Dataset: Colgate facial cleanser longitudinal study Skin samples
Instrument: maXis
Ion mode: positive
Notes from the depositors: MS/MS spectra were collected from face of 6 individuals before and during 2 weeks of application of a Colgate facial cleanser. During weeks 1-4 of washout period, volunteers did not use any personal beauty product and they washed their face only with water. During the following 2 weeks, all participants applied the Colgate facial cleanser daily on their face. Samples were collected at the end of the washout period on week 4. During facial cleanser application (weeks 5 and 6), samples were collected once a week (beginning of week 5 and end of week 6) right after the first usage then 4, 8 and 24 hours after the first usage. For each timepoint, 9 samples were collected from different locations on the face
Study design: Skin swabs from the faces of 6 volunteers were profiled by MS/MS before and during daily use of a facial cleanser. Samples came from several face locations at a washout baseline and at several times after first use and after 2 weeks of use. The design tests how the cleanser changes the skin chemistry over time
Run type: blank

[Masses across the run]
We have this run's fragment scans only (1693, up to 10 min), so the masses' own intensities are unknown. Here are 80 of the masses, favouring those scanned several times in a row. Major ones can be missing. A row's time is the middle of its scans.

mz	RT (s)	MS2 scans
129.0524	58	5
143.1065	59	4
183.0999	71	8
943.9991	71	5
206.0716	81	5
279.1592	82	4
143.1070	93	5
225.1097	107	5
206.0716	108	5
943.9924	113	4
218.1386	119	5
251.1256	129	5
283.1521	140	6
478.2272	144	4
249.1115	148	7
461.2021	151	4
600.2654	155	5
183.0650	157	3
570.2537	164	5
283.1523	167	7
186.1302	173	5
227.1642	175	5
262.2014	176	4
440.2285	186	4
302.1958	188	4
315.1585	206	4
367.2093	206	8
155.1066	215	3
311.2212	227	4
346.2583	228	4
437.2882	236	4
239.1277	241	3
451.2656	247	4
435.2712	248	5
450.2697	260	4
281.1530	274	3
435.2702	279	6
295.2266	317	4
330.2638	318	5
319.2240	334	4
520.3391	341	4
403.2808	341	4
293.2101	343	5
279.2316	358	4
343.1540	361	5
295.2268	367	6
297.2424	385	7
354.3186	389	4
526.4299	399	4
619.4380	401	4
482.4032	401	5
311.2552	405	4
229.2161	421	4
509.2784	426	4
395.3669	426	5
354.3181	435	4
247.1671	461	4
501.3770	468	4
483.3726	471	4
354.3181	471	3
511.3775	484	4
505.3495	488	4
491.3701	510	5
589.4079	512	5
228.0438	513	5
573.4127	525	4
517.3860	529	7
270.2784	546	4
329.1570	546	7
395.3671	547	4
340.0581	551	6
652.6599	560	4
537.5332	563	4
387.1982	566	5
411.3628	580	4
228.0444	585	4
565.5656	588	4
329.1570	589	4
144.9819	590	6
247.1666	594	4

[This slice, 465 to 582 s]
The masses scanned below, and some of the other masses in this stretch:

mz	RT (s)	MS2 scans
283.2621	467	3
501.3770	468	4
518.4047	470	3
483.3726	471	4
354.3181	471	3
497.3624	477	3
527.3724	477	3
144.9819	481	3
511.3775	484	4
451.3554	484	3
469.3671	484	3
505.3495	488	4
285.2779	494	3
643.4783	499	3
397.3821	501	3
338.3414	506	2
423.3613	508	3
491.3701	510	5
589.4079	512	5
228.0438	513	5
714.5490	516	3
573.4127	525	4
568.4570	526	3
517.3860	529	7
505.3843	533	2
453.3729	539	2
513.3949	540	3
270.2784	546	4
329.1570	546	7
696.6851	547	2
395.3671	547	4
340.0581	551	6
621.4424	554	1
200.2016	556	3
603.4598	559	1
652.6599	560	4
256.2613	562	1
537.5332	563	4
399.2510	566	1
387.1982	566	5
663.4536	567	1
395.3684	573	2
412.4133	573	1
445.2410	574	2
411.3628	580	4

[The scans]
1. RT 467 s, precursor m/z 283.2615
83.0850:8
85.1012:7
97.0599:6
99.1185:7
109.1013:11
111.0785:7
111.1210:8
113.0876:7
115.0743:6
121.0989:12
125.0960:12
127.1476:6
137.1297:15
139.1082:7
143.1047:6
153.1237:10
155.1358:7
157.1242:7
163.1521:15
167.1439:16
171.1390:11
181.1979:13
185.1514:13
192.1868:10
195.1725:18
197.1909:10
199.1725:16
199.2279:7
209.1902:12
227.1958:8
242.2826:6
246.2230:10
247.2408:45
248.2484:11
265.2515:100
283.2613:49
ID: Ion formula C18H35O2+; adduct and structure open. (p = 0.99).
Peak assignments: 283.2613 C18H35O2+ precursor; 265.2515 C18H33O+ loss of H2O; 247.2408 C18H31+ loss of 2 H2O; 209.1902 C14H25O+ loss of C4H10O; 197.1909 C13H25O+ loss of C5H10O; 195.1725 C13H23O+ loss of C5H12O; 171.1390 C10H19O2+; 167.1439 C11H19O+; 127.1476 C9H19+; 125.0960 C8H13O+; 115.0743 C6H11O2+; 109.1013 C8H13+; 85.1012 C6H13+; 83.0850 C6H11+

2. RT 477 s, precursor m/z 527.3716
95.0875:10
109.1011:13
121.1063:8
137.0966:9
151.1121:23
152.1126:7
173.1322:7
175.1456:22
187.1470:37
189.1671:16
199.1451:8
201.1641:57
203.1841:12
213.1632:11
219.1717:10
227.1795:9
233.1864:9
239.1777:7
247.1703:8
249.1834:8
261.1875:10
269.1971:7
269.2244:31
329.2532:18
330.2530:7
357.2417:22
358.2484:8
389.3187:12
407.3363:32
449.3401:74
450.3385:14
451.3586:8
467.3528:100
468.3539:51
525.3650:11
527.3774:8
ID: Ion formula C33H51O5+; adduct and structure open. (p = 0.99).
Peak assignments: 527.3774 C33H51O5+ precursor; 467.3528 C31H47O3+ loss of C2H4O2; 451.3586 C31H47O2+ loss of C2H4O3; 449.3401 C31H45O2+ loss of C2H6O3; 389.3187 C29H41+; 357.2417 C23H33O3+; 269.2244 C20H29+; 249.1834 C16H25O2+; 247.1703 C16H23O2+; 239.1777 C18H23+; 227.1795 C17H23+; 213.1632 C16H21+; 201.1641 C15H21+; 187.1470 C14H19+; 173.1322 C13H17+; 151.1121 C10H15O+; 137.0966 C9H13O+; 109.1011 C8H13+
Ranked candidates for C33H50O5 [M+H]+: COC(=O)C12CCC3(C)C(=CCC4C5(C)CCC(=O)C(C)(C)C5CCC43C)C1CC(C)(C)C(OC(C)=O)C2: 0.06; COC(=O)C12CCC(C)=C(C=CC34OC3(C)CCC3C(C)(C)C(OC(C)=O)CCC34C)C1CC(C)(C)CC2: 0.05; none of these: 0.89

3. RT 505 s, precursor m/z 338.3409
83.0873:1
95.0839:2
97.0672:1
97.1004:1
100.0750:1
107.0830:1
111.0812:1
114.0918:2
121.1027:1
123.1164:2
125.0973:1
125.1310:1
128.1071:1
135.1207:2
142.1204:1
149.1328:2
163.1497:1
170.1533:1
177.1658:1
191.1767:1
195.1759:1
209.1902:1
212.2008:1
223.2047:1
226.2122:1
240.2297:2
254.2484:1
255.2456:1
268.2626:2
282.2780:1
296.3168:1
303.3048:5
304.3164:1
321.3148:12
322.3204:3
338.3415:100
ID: C22H44NO+; most likely C22H43NO as [M+H]+. No structure assigned. (p = 0.96). Likely class: Fatty Acyls.
Peak assignments: 338.3415 C22H44NO+ precursor; 321.3148 C22H41O+ loss of NH3; 303.3048 C22H39+ loss of H2O + NH3; 282.2780 C18H36NO+ loss of C4H8; 268.2626 C17H34NO+ loss of C5H10; 254.2484 C16H32NO+ loss of C6H12; 223.2047 C15H27O+; 212.2008 C13H26NO+; 209.1902 C14H25O+; 170.1533 C10H20NO+; 149.1328 C11H17+; 128.1071 C7H14NO+; 125.1310 C9H17+; 123.1164 C9H15+; 114.0918 C6H12NO+; 111.0812 C7H11O+; 100.0750 C5H10NO+; 97.1004 C7H13+

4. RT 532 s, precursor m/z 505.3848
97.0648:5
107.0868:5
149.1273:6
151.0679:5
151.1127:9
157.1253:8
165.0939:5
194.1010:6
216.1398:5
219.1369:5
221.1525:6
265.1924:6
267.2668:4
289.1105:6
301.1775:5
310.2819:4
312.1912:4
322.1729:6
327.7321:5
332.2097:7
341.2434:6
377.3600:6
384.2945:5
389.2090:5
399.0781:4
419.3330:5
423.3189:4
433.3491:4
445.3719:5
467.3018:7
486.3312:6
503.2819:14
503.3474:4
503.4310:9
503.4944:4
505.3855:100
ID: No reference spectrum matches. Formula: undetermined. Small ions: 151.1127 C10H15O+, 149.1273 C6H17N2O2+.

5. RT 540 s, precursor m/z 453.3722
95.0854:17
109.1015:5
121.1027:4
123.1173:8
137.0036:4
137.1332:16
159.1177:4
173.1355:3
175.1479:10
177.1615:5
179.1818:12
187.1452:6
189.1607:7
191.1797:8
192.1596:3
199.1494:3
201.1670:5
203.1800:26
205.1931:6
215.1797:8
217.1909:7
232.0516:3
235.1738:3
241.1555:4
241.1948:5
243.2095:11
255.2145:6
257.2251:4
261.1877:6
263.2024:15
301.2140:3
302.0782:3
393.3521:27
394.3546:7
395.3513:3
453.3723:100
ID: Ion formula C31H49O2+; adduct and structure open. (p = 0.98).
Peak assignments: 453.3723 C31H49O2+ precursor; 393.3521 C29H45+ loss of C2H4O2; 301.2140 C20H29O2+; 257.2251 C19H29+; 243.2095 C18H27+; 241.1948 C18H25+; 215.1797 C16H23+; 205.1931 C15H25+; 203.1800 C15H23+; 199.1494 C15H19+; 191.1797 C14H23+; 175.1479 C13H19+; 159.1177 C12H15+; 137.1332 C10H17+; 123.1173 C9H15+; 109.1015 C8H13+; 95.0854 C7H11+
Ranked candidates for C31H50O3 [M+H-H2O]+: Betulinic acid methyl ester, C=C(C)C1CCC2(C(=O)OC)CCC3(C)C(CCC4C5(C)CCC(O)C(C)(C)C5CCC43C)C12: 0.13; Katonic acid methyl ester, COC(=O)C1(C)CCC2(C)CCC3(C)C(=CCC4C5(C)CCC(O)C(C)(C)C5CCC43C)C2C1: 0.03; none of these: 0.84

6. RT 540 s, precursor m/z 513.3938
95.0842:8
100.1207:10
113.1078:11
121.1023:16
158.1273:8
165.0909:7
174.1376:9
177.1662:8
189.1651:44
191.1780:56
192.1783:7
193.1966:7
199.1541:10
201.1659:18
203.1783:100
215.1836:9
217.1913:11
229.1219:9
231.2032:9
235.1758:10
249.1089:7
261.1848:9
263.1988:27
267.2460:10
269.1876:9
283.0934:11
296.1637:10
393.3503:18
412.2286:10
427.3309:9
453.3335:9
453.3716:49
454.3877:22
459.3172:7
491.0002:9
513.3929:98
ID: Ion formula C33H53O4+; adduct and structure open. (p = 0.99).
Peak assignments: 513.3929 C33H53O4+ precursor; 453.3716 C31H49O2+ loss of C2H4O2; 453.3335 C30H45O3+ loss of C3H8O; 393.3503 C29H45+; 269.1876 C19H25O+; 263.1988 C17H27O2+; 261.1848 C17H25O2+; 229.1219 C15H17O2+; 203.1783 C15H23+; 191.1780 C14H23+; 165.0909 C10H13O2+; 95.0842 C7H11+

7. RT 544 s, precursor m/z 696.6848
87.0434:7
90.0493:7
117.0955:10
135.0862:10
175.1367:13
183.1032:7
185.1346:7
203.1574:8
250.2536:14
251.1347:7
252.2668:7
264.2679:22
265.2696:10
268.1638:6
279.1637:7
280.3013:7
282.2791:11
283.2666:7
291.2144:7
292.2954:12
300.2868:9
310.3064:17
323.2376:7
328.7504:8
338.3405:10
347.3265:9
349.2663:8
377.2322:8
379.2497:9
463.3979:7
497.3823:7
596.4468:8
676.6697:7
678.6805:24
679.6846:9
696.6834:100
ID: A weak lead: Cer 44:0;O3, C44H89NO4, [M+H]+.

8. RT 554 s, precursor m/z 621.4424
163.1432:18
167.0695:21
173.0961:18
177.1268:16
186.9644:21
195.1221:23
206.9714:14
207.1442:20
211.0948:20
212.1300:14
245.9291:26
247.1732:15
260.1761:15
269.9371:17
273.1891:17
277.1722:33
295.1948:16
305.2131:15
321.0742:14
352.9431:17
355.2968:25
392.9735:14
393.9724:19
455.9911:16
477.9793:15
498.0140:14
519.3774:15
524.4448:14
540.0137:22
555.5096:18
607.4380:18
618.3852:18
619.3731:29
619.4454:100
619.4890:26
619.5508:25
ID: Ion formula probably C38H62NaO5+. Another ion of the same compound would help confirm this. Much of the strong signal is not assigned to this ion.

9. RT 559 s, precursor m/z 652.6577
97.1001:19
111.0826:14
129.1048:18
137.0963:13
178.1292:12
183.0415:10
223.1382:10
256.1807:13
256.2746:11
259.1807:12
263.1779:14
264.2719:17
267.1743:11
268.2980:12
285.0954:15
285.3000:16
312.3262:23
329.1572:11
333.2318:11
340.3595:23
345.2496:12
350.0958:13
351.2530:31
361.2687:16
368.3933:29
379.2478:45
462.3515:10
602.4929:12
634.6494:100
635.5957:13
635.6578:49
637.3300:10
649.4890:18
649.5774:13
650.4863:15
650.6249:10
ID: Ion formula probably C42H86NO3+.

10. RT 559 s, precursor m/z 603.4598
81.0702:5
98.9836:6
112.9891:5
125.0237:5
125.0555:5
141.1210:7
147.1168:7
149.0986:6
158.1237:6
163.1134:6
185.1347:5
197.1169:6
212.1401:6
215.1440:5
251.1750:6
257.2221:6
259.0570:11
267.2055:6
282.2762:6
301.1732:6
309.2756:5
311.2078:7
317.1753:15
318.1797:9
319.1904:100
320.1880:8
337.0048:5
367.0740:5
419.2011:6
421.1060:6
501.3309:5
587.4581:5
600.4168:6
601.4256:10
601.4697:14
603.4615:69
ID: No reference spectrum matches. Formula: undetermined. Small ions: 147.1168 C11H15+, 81.0702 C6H9+.

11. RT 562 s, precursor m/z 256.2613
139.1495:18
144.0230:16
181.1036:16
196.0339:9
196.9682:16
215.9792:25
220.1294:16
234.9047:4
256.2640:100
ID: Ion formula probably C16H34NO+. This scan alone may not settle the call.

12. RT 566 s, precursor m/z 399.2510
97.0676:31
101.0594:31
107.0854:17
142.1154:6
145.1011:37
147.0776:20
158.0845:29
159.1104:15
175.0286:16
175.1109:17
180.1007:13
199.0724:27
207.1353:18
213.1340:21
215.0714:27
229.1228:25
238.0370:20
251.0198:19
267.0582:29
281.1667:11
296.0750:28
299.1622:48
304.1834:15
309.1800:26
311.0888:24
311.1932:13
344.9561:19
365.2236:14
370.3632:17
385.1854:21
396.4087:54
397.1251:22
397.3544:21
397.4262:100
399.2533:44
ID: Ion formula C18H40O7P+; adduct and structure open. This scan alone may not settle the call.

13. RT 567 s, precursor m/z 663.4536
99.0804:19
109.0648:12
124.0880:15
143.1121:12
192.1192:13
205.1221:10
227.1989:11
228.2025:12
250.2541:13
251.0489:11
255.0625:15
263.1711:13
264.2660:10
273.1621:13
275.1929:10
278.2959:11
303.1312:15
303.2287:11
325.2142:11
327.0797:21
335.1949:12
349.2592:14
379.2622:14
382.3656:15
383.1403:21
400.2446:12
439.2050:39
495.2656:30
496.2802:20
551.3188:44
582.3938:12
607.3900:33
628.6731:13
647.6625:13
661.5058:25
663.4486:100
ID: Ion formula probably C42H64O4P+.

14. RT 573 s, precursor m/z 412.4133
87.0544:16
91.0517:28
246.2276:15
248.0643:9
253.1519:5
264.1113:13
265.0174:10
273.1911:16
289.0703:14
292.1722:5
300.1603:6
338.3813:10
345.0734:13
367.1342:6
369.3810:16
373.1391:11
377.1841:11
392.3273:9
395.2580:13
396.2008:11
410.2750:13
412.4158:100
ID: Ion formula probably C26H54NO2+. This scan alone may not settle the call.

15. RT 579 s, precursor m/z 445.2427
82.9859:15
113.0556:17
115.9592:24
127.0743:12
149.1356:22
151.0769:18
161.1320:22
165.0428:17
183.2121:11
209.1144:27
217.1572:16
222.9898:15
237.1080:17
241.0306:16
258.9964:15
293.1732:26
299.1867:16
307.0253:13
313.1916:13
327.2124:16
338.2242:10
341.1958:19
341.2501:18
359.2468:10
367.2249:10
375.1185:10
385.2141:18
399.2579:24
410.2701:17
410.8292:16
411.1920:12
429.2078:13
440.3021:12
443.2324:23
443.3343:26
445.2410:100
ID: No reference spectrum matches. Formula: undetermined. Mass differences fit C6H10O4 to 299.1867. Small ions: 161.1320 C12H17+.

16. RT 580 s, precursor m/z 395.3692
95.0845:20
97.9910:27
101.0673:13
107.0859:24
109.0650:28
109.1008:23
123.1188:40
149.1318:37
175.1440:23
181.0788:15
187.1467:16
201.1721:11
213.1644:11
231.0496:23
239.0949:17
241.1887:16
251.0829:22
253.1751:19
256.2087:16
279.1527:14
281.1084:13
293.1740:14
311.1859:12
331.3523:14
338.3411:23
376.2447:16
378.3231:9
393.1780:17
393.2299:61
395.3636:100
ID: Ion formula probably C29H47+. This scan alone may not settle the call. Much of the strong signal is not assigned to this ion.

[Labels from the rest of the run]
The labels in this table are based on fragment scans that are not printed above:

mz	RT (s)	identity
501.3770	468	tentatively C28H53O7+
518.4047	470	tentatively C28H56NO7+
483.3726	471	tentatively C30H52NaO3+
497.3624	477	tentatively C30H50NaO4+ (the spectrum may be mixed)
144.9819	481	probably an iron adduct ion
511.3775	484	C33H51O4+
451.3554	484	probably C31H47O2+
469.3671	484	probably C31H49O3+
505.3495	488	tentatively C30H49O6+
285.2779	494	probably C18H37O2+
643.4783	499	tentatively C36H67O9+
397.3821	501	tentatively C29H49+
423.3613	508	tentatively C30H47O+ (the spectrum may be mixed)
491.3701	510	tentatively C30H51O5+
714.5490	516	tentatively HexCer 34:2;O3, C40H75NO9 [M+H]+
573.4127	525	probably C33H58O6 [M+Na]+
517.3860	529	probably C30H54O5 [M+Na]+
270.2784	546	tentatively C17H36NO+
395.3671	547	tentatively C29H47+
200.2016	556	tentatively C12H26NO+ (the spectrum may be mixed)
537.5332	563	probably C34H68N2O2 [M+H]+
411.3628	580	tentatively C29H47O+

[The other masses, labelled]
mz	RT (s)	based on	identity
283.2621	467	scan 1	C18H35O2+
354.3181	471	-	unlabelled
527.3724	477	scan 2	C33H51O5+
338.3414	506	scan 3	probably C22H43NO [M+H]+
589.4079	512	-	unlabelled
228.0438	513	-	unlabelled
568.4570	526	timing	probably [M+NH4]+ of the molecule that gives 573.4127 (C33H58O6)
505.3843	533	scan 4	unlabelled
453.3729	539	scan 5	C31H49O2+
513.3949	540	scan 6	C33H53O4+
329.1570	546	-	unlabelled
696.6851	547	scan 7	tentatively Cer 44:0;O3, C44H89NO4 [M+H]+
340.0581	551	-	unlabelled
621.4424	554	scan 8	tentatively C38H62NaO5+ (the spectrum may be mixed)
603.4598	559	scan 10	unlabelled
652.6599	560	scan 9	tentatively C42H86NO3+
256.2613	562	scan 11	tentatively C16H34NO+
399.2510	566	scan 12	probably C18H40O7P+
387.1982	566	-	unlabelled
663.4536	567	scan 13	tentatively C42H64O4P+
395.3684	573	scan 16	tentatively C29H47+ (the spectrum may be mixed)
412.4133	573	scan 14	tentatively C26H54NO2+
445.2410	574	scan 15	unlabelled

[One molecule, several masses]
- At 525 s, 2 masses probably come from one molecule, C33H58O6: 573.4127 [M+Na]+ and 568.4570 [M+NH4]+.